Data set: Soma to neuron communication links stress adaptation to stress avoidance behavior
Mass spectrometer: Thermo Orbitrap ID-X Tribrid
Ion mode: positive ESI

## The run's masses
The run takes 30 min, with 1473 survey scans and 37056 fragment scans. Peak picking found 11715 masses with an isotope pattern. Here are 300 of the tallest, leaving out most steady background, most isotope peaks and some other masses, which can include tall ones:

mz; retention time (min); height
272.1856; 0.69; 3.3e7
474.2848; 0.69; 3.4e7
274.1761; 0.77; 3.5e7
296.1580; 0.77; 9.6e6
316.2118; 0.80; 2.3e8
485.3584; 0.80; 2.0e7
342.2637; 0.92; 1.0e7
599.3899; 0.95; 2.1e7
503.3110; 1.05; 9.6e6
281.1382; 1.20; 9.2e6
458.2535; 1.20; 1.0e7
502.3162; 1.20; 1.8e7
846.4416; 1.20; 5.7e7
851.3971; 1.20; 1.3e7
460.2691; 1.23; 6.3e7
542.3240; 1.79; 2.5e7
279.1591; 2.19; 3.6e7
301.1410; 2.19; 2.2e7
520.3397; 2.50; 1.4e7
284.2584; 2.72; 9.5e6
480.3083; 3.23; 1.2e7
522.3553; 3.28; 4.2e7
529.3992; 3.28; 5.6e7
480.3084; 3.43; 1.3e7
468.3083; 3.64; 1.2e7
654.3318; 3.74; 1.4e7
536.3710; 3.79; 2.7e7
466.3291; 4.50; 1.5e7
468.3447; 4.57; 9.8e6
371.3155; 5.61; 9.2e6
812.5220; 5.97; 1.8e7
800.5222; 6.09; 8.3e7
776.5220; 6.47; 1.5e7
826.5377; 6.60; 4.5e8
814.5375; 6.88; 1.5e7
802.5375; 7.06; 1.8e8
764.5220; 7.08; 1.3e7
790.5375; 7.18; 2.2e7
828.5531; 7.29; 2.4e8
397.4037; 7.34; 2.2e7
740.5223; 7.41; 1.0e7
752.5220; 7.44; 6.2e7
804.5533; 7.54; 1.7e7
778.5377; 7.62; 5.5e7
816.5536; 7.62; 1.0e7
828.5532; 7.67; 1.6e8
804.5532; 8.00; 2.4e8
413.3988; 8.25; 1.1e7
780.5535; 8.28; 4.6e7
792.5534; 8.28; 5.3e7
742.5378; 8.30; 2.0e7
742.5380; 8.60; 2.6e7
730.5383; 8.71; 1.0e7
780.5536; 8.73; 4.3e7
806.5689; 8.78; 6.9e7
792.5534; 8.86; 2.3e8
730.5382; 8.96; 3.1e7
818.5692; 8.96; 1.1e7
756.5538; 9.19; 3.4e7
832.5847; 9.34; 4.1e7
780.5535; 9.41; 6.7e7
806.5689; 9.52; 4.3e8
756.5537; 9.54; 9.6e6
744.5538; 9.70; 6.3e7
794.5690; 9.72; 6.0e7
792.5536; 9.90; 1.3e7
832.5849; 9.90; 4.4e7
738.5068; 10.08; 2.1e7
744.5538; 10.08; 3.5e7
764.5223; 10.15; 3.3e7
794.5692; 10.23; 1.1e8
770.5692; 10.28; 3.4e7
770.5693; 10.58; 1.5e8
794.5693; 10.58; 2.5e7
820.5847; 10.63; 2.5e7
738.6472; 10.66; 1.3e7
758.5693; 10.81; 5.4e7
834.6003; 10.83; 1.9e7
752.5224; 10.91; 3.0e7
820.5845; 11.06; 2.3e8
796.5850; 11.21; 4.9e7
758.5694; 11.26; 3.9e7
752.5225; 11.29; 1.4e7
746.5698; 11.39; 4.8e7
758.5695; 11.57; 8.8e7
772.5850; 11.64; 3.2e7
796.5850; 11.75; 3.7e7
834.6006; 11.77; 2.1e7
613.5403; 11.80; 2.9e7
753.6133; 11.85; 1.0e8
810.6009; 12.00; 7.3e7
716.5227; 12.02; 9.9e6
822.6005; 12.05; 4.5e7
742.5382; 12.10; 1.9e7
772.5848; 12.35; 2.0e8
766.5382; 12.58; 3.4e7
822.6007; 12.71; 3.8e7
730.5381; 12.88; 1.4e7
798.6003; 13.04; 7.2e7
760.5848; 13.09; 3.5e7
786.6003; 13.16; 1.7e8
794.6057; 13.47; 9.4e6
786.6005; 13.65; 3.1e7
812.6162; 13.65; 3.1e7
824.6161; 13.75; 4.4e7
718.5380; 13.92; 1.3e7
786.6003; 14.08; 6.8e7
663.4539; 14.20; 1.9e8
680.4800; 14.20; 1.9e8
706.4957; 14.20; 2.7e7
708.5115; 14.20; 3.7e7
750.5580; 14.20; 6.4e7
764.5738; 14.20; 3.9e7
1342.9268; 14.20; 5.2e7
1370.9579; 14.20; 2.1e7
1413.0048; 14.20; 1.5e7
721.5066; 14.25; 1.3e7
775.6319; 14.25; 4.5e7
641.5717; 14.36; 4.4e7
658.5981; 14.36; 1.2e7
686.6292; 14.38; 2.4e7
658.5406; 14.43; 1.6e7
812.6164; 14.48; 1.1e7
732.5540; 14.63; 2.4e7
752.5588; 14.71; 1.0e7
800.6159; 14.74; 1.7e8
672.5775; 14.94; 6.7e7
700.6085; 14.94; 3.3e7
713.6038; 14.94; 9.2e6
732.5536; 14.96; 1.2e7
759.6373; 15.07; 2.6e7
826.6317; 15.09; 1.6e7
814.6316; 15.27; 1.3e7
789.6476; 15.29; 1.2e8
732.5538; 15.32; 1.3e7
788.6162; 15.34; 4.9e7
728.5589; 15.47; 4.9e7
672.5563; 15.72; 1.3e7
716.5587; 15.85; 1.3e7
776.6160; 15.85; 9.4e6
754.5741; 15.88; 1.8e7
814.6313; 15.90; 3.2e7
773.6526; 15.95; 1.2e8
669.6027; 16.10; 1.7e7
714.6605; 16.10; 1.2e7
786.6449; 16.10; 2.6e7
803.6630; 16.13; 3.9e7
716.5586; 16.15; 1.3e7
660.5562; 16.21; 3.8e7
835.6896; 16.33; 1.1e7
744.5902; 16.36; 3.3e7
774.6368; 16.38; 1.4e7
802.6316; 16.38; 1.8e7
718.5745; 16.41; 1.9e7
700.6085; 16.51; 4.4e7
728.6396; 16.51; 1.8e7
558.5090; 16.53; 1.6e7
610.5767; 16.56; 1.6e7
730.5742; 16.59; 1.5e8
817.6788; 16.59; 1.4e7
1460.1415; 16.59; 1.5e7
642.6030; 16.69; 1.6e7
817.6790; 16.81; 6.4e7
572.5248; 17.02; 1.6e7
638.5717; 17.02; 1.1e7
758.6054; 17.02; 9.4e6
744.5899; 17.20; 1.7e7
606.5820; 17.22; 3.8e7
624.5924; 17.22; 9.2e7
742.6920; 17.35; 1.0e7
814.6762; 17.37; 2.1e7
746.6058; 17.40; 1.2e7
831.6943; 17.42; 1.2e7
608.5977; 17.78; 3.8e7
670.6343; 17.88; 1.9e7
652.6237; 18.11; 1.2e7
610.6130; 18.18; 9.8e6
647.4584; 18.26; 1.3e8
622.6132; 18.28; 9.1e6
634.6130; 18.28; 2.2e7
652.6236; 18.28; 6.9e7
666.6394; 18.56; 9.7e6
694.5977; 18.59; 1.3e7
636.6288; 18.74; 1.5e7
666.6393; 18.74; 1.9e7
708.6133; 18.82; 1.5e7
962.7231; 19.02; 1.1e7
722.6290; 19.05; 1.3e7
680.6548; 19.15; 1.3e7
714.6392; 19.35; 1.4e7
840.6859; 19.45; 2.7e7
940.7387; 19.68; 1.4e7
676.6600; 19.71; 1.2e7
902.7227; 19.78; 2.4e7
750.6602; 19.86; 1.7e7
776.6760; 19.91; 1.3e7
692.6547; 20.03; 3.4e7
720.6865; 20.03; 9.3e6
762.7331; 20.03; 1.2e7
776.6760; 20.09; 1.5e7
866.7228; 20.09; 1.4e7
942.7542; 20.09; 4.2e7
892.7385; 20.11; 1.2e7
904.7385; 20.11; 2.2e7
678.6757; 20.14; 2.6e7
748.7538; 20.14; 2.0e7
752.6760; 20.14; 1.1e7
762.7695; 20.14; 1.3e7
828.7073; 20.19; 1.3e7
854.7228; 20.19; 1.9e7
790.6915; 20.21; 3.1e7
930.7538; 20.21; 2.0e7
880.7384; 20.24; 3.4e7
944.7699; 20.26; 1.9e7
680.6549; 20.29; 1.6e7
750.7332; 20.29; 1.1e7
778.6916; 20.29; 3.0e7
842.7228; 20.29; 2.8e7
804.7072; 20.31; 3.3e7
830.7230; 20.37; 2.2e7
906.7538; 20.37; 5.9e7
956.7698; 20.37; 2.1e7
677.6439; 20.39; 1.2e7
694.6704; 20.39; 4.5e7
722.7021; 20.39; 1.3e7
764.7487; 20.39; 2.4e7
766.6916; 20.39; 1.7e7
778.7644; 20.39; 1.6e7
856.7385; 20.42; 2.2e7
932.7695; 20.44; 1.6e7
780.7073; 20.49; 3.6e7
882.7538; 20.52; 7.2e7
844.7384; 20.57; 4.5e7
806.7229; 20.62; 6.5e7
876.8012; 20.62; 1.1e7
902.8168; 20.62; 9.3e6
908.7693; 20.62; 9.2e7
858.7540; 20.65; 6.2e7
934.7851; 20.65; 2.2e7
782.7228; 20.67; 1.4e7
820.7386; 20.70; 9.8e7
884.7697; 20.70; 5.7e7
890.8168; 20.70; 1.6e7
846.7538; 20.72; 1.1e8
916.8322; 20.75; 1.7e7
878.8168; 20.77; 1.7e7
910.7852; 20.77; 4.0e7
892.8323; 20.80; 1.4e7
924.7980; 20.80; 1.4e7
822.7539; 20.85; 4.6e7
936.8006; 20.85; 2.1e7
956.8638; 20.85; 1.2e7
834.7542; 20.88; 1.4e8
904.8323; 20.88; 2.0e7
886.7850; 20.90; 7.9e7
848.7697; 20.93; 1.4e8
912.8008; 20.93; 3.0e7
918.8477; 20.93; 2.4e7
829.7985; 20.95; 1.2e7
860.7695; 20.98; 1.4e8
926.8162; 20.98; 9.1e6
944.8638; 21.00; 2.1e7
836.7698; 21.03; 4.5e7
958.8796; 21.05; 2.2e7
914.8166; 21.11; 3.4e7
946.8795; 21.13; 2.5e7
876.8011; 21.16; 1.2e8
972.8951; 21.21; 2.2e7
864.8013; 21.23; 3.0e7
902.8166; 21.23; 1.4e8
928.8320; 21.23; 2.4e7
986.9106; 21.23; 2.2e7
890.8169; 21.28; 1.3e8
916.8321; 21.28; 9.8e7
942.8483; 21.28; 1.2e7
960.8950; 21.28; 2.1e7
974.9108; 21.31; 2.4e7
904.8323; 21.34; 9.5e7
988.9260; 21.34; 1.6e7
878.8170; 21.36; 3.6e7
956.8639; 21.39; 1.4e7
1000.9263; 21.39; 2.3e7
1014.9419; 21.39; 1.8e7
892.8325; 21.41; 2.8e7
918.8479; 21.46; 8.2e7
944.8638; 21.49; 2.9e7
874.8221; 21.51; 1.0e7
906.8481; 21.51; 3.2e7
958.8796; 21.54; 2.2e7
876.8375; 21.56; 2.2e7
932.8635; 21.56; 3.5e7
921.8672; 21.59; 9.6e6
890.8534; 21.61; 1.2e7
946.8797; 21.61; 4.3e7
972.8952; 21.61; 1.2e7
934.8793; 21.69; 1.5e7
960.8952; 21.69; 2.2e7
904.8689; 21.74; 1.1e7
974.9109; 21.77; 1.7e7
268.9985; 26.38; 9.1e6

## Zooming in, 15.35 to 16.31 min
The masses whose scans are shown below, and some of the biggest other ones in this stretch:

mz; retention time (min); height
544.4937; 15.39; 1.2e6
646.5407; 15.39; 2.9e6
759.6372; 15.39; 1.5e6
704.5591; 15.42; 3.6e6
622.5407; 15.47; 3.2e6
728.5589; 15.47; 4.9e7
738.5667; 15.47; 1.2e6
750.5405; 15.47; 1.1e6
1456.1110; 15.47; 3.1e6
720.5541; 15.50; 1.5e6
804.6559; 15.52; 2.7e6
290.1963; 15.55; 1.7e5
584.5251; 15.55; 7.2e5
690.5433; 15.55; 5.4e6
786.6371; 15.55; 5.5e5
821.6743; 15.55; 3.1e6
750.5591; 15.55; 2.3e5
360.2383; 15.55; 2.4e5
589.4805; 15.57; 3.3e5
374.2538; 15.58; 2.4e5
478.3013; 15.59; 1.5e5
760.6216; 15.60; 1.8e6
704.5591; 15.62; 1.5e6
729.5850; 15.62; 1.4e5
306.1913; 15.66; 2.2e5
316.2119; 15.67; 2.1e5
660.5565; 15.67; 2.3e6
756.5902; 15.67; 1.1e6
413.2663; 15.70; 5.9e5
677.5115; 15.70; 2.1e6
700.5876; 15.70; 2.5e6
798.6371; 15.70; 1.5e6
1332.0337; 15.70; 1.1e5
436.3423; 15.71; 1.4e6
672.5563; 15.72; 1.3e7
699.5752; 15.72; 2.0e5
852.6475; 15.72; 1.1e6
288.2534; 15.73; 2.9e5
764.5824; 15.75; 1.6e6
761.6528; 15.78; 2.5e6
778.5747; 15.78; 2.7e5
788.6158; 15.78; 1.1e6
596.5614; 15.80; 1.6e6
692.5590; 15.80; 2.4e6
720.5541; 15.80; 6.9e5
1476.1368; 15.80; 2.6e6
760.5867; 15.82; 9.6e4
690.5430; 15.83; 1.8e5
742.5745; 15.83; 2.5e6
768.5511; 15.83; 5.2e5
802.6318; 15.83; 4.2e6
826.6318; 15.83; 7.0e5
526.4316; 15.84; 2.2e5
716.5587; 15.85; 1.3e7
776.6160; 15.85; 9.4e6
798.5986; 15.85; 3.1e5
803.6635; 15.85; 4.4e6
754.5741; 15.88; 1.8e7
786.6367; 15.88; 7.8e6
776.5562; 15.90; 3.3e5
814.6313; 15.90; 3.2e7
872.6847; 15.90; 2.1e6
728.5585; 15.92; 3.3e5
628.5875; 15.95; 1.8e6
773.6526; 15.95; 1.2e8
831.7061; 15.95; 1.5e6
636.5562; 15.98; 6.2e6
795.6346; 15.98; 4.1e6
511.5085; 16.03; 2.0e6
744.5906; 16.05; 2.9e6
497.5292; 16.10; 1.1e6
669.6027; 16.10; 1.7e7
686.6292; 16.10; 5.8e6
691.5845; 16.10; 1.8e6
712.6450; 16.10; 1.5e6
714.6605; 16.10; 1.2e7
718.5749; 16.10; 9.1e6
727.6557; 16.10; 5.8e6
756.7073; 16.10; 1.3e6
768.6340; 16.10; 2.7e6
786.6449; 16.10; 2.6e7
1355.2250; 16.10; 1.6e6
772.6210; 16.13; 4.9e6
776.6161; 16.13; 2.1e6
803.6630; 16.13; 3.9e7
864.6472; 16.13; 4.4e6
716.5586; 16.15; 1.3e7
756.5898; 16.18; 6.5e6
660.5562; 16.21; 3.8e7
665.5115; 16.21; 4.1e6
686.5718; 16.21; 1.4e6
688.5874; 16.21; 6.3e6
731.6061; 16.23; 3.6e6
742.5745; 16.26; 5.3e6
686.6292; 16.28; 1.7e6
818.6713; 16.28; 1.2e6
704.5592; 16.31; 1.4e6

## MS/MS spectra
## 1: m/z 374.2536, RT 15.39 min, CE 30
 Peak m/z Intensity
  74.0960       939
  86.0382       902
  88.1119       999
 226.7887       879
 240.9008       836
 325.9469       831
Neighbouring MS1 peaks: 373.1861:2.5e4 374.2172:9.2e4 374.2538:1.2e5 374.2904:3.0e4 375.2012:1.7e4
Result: Ion formula probably C19H36NO6+. This scan alone may not settle the call. Much of the strong signal is not assigned to this ion. The spectrum may be mixed.

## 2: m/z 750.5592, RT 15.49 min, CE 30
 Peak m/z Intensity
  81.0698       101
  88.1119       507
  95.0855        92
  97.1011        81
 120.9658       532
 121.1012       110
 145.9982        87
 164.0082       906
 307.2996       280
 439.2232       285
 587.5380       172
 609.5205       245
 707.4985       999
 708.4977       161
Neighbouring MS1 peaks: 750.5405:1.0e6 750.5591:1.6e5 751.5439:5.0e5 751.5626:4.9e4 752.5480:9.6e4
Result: By mass alone: 121.1012 C9H13+, 97.1011 C7H13+, 95.0855 C7H11+, 88.1119 C5H14N+, 81.0698 C6H9+. The spectrum may be mixed.

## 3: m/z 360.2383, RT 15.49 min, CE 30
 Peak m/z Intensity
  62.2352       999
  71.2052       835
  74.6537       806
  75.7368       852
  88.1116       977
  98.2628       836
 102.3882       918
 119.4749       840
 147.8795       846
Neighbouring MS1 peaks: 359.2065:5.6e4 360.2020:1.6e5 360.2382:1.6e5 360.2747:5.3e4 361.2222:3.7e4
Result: Composition C18H34NO6+; not identified further. This scan alone may not settle the call. Much of the strong signal is not assigned to this ion. The spectrum may be mixed.

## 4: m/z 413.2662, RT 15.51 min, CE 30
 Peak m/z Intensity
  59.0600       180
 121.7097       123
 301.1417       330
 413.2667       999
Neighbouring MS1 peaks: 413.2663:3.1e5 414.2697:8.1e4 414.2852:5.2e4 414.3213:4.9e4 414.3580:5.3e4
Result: Composition C24H38NaO4+; not identified further. This scan alone may not settle the call.

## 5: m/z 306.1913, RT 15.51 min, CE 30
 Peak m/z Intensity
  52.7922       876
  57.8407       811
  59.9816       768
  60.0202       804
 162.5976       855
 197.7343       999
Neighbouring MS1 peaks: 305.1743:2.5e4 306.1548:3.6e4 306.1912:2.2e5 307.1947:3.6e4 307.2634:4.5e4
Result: Ion formula probably C14H28NO6+. Another ion of the same compound would help confirm this. Much of the strong signal is not assigned to this ion.

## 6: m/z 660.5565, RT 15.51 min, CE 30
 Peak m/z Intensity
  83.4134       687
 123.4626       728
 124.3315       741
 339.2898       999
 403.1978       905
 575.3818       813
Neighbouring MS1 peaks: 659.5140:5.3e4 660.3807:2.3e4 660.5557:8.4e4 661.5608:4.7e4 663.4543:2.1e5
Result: C41H74NO5+; most likely C41H70O5 as [M+NH4]+. No structure assigned. Much of the strong signal is not assigned to this ion.

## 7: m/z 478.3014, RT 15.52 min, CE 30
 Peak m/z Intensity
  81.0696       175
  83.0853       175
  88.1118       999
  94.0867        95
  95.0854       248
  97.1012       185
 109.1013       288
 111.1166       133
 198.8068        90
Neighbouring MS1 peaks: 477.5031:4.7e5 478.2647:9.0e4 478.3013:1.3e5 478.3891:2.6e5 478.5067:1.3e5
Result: Formula candidates: C23H44NO9+, score 0.81. If C23H44NO9+: peaks explained: 111.1166 C8H15+, 109.1013 C8H13+, 97.1012 C7H13+, 95.0854 C7H11+, 83.0853 C6H11+, 81.0696 C6H9+. The spectrum may be mixed.

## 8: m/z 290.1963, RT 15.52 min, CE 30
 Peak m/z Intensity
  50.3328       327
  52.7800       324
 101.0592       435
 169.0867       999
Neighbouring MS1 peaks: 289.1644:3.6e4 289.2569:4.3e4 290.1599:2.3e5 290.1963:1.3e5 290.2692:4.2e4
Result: Ion formula probably C14H28NO5+. This scan alone may not settle the call. Much of the strong signal is not assigned to this ion. The spectrum may be mixed.

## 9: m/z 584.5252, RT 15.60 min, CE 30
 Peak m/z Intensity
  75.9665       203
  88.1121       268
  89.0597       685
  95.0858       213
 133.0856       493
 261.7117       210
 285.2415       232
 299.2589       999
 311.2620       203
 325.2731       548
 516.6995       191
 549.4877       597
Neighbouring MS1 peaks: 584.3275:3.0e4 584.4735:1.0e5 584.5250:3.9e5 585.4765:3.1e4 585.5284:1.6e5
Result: Composition C35H70NO5+; not identified further.
Peak formulas, by exact mass:
- 95.0858 = C7H11+
- 285.2415 = C17H33O3+
- 325.2731 = C20H37O3+
- 549.4877 = C35H65O4+ (H2O + NH3 lost)

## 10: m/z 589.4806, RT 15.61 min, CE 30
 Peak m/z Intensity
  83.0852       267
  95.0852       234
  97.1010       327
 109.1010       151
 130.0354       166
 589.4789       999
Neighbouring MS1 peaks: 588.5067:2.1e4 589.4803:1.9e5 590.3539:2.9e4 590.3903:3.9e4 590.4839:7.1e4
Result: Ion formula probably C35H66NaO5+.
Peak formulas, by exact mass:
- 83.0852 = C6H11+
- 95.0852 = C7H11+
- 97.1010 = C7H13+
- 109.1010 = C8H13+
- 589.4789 = precursor

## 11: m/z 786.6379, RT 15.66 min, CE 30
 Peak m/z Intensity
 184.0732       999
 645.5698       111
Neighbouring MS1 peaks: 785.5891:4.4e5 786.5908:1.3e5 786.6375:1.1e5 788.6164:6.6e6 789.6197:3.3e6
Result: Ion formula probably C45H89NO7P+. The spectrum may be mixed.
Peak formulas, by exact mass:
- 184.0732 = C5H15NO4P+
- 645.5698 = C41H75NO4+•

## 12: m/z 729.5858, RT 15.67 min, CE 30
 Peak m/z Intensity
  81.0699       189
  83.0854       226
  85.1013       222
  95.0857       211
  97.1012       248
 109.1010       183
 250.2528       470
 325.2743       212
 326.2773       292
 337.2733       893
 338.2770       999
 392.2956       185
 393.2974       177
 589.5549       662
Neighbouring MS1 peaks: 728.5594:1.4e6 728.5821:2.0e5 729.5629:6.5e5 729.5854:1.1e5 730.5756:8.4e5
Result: By mass alone: 109.1010 C8H13+, 97.1012 C7H13+, 95.0857 C7H11+, 85.1013 C6H13+, 83.0854 C6H11+, 81.0699 C6H9+. The spectrum may be mixed.

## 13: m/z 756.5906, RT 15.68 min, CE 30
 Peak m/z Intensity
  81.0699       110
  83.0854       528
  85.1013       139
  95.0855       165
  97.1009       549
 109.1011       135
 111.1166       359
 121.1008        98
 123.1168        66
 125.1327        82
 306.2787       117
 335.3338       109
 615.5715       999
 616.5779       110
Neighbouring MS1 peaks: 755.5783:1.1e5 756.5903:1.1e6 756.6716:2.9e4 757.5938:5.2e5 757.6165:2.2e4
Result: C43H83NO7P+; most likely C43H82NO7P as [M+H]+. No structure assigned.
Peak formulas, by exact mass:
- 81.0699 = C6H9+
- 83.0854 = C6H11+
- 85.1013 = C6H13+
- 95.0855 = C7H11+
- 97.1009 = C7H13+
- 109.1011 = C8H13+
- 111.1166 = C8H15+
- 121.1008 = C9H13+
- 123.1168 = C9H15+
- 125.1327 = C9H17+
- 306.2787 = C20H36NO+
- 615.5715 = C41H75O3+
- 616.5779 = C37H79NO3P+

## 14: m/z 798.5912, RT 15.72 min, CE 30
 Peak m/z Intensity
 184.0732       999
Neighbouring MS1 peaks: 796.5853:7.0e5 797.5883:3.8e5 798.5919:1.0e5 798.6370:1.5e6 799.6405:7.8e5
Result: Probably PE 40:4, C45H82NO8P, as [M+H]+. What was isolated is the M+2 isotope of that ion. The spectrum may be mixed.

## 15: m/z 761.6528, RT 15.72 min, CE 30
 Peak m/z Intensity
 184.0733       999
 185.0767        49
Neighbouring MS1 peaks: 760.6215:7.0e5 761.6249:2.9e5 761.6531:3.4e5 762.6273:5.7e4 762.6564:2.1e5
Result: C43H90N2O6P+; most likely C43H89N2O6P as [M+H]+. No structure assigned. The spectrum may be mixed.
Peak formulas, by exact mass:
- 184.0733 = C5H15NO4P+

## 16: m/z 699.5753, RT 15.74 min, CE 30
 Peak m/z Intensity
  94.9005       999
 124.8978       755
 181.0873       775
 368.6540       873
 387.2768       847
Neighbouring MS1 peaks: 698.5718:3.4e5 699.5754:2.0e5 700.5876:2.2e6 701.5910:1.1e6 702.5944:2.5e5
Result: Likely inorganic or metal-containing ion.

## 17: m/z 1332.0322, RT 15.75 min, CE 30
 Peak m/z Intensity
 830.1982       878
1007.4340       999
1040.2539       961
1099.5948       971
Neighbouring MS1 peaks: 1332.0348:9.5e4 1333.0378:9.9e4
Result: Ion formula probably C84H140NaO10+. Another ion of the same compound would help confirm this. Much of the strong signal is not assigned to this ion.

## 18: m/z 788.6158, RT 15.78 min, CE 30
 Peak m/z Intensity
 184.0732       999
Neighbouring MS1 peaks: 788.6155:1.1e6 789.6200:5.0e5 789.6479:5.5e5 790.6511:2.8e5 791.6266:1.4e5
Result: PC 36:1, C44H86NO8P, [M+H]+; phosphatidylcholine by its class-specific fragments.
Peak formulas, by exact mass:
- 184.0732 = C5H15NO4P+

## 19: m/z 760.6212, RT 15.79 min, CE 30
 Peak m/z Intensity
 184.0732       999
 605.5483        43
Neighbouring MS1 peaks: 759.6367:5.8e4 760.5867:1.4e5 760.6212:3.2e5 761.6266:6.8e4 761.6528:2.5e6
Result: Lipid: PC O-35:1 (C43H86NO7P, [M+H]+).
Peak formulas, by exact mass:
- 184.0732 = C5H15NO4P+
- 605.5483 = C39H73O4+

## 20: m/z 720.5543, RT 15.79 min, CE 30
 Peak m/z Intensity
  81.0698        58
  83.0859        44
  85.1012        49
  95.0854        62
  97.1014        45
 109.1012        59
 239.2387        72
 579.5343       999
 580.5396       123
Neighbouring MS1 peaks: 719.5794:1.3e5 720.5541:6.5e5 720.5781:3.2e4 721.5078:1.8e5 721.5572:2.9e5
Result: Lipid: PE 34:0 (C39H78NO8P, [M+H]+). Sum composition; the individual chains are not resolved.
Peak formulas, by exact mass:
- 81.0698 = C6H9+
- 83.0859 = C6H11+
- 85.1012 = C6H13+
- 95.0854 = C7H11+
- 97.1014 = C7H13+
- 109.1012 = C8H13+
- 579.5343 = C37H71O4+

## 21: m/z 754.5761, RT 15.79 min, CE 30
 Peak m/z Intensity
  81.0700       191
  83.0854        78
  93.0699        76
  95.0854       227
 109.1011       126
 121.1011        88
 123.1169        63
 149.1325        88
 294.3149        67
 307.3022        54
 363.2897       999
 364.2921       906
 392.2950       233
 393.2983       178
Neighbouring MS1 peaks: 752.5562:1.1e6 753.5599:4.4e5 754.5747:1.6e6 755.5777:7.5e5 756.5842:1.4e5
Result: Composition C43H81NO7P+; not identified further.
Peak formulas, by exact mass:
- 81.0700 = C6H9+
- 83.0854 = C6H11+
- 93.0699 = C7H9+
- 95.0854 = C7H11+
- 109.1011 = C8H13+
- 121.1011 = C9H13+
- 123.1169 = C9H15+
- 149.1325 = C11H17+
- 294.3149 = C20H40N+
- 363.2897 = C23H39O3+
- 392.2950 = C27H38NO+
- 393.2983 = C24H41O4+

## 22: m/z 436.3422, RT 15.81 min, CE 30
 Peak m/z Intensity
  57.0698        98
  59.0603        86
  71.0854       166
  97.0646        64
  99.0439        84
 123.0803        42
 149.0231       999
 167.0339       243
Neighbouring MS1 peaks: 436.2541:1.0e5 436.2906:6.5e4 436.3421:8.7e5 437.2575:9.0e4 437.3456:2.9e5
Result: C26H46NO4+; most likely C26H42O4 as [M+NH4]+. No structure assigned.
Peak formulas, by exact mass:
- 57.0698 = C4H9+
- 71.0854 = C5H11+
- 97.0646 = C6H9O+
- 99.0439 = C5H7O2+
- 123.0803 = C8H11O+
- 149.0231 = C8H5O3+
- 167.0339 = C8H7O4+

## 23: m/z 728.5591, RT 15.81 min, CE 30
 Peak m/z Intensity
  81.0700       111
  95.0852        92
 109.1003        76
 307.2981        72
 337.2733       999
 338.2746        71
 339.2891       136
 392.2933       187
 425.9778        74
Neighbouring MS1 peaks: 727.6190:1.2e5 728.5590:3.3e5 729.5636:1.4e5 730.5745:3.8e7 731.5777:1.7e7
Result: Composition C41H79NO7P+; not identified further.
Peak formulas, by exact mass:
- 81.0700 = C6H9+
- 95.0852 = C7H11+
- 109.1003 = C8H13+
- 307.2981 = C21H39O+
- 337.2733 = C21H37O3+
- 339.2891 = C21H39O3+
- 392.2933 = C27H38NO+

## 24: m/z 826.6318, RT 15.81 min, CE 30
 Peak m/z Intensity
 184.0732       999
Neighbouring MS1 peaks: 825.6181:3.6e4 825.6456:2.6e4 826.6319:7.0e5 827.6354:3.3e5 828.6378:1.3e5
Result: C47H89NO8P+; most likely C47H88NO8P as [M+H]+. No structure assigned. Class: Glycerophospholipids.
Peak formulas, by exact mass:
- 184.0732 = C5H15NO4P+

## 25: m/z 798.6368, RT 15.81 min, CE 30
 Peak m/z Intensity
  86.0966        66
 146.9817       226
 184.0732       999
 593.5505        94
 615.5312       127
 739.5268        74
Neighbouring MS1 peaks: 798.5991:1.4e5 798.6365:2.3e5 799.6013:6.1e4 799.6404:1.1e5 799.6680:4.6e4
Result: C46H89NO7P+; most likely C46H88NO7P as [M+H]+. No structure assigned. Class: Glycerophospholipids.
Peak formulas, by exact mass:
- 86.0966 = C5H12N+
- 184.0732 = C5H15NO4P+
- 593.5505 = C38H73O4+

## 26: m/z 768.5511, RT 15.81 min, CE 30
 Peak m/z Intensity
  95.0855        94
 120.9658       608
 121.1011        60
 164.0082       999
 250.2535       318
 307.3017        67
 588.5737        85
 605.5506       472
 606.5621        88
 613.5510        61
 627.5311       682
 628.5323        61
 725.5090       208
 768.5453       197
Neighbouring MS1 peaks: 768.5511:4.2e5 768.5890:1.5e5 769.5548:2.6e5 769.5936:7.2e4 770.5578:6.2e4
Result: [M+Na]+ of PE 36:1, C41H80NO8P.
Peak formulas, by exact mass:
- 95.0855 = C7H11+
- 121.1011 = C9H13+
- 164.0082 = C2H8NNaO4P+
- 605.5506 = C39H73O4+
- 613.5510 = C39H74NaO3+
- 627.5311 = C39H72NaO4+
- 725.5090 = C39H75NaO8P+ (C2H5N lost)
- 768.5453 = precursor

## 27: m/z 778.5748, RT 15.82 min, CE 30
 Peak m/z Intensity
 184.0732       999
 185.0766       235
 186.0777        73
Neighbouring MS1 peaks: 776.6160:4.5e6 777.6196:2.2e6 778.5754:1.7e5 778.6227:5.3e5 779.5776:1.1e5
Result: C45H81NO7P+; most likely C45H80NO7P as [M+H]+. No structure assigned.
Peak formulas, by exact mass:
- 184.0732 = C5H15NO4P+

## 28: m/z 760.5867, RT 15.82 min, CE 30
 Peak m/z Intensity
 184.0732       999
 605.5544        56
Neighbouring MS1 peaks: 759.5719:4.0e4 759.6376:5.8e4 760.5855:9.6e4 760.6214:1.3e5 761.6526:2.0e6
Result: Ion formula probably C42H83NO8P+. The spectrum may be mixed.
Peak formulas, by exact mass:
- 184.0732 = C5H15NO4P+

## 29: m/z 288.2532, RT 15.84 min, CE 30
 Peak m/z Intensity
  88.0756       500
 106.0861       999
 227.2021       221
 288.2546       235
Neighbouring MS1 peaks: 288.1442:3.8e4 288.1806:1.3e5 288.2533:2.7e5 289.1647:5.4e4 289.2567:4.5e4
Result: Lauryl diethanolamide, CCCCCCCCCCCC(=O)N(CCO)CCO or a close isomer (C16H33NO3, [M+H]+).
Possible structures for C16H33NO3 [M+H]+ (probability):
- Lauryl diethanolamide, CCCCCCCCCCCC(=O)N(CCO)CCO (0.16)
- other (0.84)
Peak formulas, by exact mass:
- 88.0756 = C4H10NO+
- 106.0861 = C4H12NO2+
- 288.2546 = precursor

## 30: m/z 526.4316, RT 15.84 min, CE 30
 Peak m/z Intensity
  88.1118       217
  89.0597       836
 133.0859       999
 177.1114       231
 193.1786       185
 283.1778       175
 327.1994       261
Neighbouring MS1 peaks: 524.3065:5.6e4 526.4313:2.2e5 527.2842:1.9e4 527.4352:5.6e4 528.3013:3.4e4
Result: Composition C27H60NO8+; not identified further.

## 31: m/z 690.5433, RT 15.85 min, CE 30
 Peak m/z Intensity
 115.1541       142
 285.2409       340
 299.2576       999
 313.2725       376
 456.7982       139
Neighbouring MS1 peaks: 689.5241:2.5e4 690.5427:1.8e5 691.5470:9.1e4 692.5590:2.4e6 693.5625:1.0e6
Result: Composition C38H77NO7P+; not identified further. Class: Glycerophospholipids.
Peak formulas, by exact mass:
- 299.2576 = C18H35O3+
- 313.2725 = C19H37O3+

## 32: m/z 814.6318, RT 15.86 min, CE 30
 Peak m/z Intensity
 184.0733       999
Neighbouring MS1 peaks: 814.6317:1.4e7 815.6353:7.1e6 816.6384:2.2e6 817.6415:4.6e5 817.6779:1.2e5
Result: C46H89NO8P+; most likely C46H88NO8P as [M+H]+. No structure assigned.
Peak formulas, by exact mass:
- 184.0733 = C5H15NO4P+

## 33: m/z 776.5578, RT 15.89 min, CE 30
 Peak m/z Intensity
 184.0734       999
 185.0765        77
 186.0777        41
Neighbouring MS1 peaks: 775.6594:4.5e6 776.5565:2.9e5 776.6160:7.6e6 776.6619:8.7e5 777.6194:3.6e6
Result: C45H79NO7P+; most likely C45H78NO7P as [M+H]+. No structure assigned.
Peak formulas, by exact mass:
- 184.0734 = C5H15NO4P+

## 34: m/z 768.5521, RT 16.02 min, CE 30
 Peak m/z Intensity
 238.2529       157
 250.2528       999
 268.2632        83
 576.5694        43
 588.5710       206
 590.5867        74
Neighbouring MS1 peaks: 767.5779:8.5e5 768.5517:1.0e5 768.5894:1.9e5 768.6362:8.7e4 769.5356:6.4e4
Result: Tentatively the lipid PE 36:1 (C41H80NO8P, [M+Na]+). This scan alone may not settle the call. The spectrum may be mixed.
Peak formulas, by exact mass:
- 238.2529 = C16H32N+
- 250.2528 = C17H32N+
- 268.2632 = C17H34NO+
- 588.5710 = C39H74NO2+
- 590.5867 = C39H76NO2+

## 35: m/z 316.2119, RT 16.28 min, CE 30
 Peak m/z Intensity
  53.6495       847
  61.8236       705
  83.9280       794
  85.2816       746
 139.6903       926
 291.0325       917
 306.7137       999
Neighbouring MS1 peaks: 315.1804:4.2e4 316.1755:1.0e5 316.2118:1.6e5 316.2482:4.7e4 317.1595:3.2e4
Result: Composition C16H30NO5+; not identified further. This scan alone may not settle the call. Much of the strong signal is not assigned to this ion. The spectrum may be mixed.

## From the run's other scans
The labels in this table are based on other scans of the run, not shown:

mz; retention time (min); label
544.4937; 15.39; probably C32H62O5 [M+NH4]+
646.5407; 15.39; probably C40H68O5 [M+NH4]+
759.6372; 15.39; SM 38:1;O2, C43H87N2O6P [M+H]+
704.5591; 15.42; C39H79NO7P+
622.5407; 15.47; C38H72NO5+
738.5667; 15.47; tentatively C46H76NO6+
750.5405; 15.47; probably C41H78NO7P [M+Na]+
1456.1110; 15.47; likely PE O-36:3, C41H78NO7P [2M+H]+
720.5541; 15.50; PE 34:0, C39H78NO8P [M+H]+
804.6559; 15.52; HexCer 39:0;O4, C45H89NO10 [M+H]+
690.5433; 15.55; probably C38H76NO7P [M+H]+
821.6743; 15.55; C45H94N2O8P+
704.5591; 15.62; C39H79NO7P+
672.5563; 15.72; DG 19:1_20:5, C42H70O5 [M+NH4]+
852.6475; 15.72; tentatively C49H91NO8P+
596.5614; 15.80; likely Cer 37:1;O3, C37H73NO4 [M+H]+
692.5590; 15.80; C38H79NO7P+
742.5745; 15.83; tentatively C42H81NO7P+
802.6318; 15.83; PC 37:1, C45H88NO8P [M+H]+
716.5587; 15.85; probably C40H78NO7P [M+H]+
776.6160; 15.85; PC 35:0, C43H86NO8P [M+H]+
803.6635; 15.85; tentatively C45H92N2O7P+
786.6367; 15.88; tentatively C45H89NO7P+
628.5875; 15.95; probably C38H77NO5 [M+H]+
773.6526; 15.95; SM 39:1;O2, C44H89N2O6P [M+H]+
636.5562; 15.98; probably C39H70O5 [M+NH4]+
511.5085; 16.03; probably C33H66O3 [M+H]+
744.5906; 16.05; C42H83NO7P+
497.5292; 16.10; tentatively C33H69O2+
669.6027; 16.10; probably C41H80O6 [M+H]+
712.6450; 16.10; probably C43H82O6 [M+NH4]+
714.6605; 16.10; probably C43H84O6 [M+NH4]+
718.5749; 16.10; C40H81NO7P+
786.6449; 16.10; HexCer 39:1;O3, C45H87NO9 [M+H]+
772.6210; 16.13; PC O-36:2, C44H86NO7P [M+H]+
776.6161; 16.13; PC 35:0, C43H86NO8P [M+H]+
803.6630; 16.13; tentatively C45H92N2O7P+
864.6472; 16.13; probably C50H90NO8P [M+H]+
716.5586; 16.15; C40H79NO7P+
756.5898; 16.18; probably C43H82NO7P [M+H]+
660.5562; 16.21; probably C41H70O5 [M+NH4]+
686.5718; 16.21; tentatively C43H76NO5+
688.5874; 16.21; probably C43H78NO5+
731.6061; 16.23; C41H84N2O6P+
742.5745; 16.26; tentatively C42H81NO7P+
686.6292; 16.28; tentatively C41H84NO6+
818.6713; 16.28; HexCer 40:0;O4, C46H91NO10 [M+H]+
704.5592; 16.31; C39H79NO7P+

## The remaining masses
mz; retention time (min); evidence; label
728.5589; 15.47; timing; probably [M+H]+ of the molecule that gives 1456.1110 (likely PE O-36:3)
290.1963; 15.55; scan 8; tentatively C14H28NO5+ (the spectrum may be mixed)
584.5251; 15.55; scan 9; C35H70NO5+
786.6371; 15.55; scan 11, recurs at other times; tentatively C45H89NO7P+ (the spectrum may be mixed) (perhaps background, or a peak's tail)
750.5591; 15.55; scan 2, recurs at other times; unknown (perhaps background, or a peak's tail)
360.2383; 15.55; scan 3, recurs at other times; probably C18H34NO6+ (the spectrum may be mixed) (perhaps background, or a peak's tail)
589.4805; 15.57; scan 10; tentatively C35H66NaO5+
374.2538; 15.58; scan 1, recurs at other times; tentatively C19H36NO6+ (the spectrum may be mixed) (perhaps background, or a peak's tail)
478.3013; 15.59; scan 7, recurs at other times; unknown (perhaps background, or a peak's tail)
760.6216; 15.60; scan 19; PC O-35:1, C43H86NO7P [M+H]+
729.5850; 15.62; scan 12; unknown
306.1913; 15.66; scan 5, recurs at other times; tentatively C14H28NO6+ (the spectrum may be mixed) (perhaps background, or a peak's tail)
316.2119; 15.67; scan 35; probably C16H30NO5+ (the spectrum may be mixed)
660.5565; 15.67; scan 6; probably C41H70O5 [M+NH4]+ (the spectrum may be mixed)
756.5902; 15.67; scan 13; probably C43H82NO7P [M+H]+
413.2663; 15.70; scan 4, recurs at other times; probably C24H38NaO4+ (perhaps background, or a peak's tail)
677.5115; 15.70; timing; probably [M+Na]+ of the molecule that gives 672.5563 (DG 19:1_20:5)
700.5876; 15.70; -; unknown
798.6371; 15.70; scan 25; probably C46H88NO7P [M+H]+
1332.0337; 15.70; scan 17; tentatively C84H140NaO10+ (the spectrum may be mixed)
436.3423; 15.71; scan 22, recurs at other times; probably C26H42O4 [M+NH4]+ (perhaps background, or a peak's tail)
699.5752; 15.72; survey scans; probably an isotope peak of 698.5720
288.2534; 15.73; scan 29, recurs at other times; Lauryl diethanolamide or an isomer, C16H33NO3 [M+H]+, usually a lab contaminant (perhaps background, or a peak's tail)
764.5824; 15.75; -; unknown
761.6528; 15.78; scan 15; probably C43H89N2O6P [M+H]+ (the spectrum may be mixed)
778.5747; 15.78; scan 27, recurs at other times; probably C45H80NO7P [M+H]+ (perhaps background, or a peak's tail)
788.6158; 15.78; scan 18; PC 36:1, C44H86NO8P [M+H]+
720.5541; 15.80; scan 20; PE 34:0, C39H78NO8P [M+H]+
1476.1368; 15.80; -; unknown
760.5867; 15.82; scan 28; tentatively C42H83NO8P+ (the spectrum may be mixed)
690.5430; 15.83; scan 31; C38H77NO7P+
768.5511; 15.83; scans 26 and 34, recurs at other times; PE 36:1, C41H80NO8P [M+Na]+ (perhaps background, or a peak's tail)
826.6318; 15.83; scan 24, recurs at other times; probably C47H88NO8P [M+H]+ (perhaps background, or a peak's tail)
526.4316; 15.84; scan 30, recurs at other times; C27H60NO8+ (perhaps background, or a peak's tail)
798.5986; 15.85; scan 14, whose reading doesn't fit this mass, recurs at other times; unknown (perhaps background, or a peak's tail)
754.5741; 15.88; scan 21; C43H81NO7P+
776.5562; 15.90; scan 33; probably C45H78NO7P [M+H]+
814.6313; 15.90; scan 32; probably C46H88NO8P [M+H]+
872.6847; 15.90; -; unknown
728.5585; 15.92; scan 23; C41H79NO7P+
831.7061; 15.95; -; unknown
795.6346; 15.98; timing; probably [M+Na]+ of the molecule that gives 773.6526 (SM 39:1;O2)
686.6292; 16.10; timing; probably [M+NH4]+ of the molecule that gives 669.6027 (C41H80O6)
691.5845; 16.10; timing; probably [M+Na]+ of the molecule that gives 669.6027 (C41H80O6)
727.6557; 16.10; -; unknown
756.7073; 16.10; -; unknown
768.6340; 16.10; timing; probably [M+H-H2O]+ of the molecule that gives 786.6449 (HexCer 39:1;O3)
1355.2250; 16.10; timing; probably [2M+NH4]+ of the molecule that gives 669.6027 (C41H80O6)
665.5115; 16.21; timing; probably [M+Na]+ of the molecule that gives 660.5562 (C41H70O5)

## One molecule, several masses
- At 15.47 min, 2 masses probably come from one molecule, likely PE O-36:3 (C41H78NO7P): 1456.1110 [2M+H]+ and 728.5589 [M+H]+.
- At 15.72 min, 2 masses probably come from one molecule, DG 19:1_20:5 (C42H70O5): 672.5563 [M+NH4]+ and 677.5115 [M+Na]+.
- At 15.95 min, 2 masses probably come from one molecule, SM 39:1;O2 (C44H89N2O6P): 773.6526 [M+H]+ and 795.6346 [M+Na]+.
- At 16.10 min, 2 masses probably come from one molecule, HexCer 39:1;O3 (C45H87NO9): 786.6449 [M+H]+ and 768.6340 [M+H-H2O]+.
- At 16.10 min, 4 masses probably come from one molecule, C41H80O6: 669.6027 [M+H]+, 691.5845 [M+Na]+, 686.6292 [M+NH4]+ and 1355.2250 [2M+NH4]+.
- At 16.21 min, 2 masses probably come from one molecule, C41H70O5: 660.5562 [M+NH4]+ and 665.5115 [M+Na]+.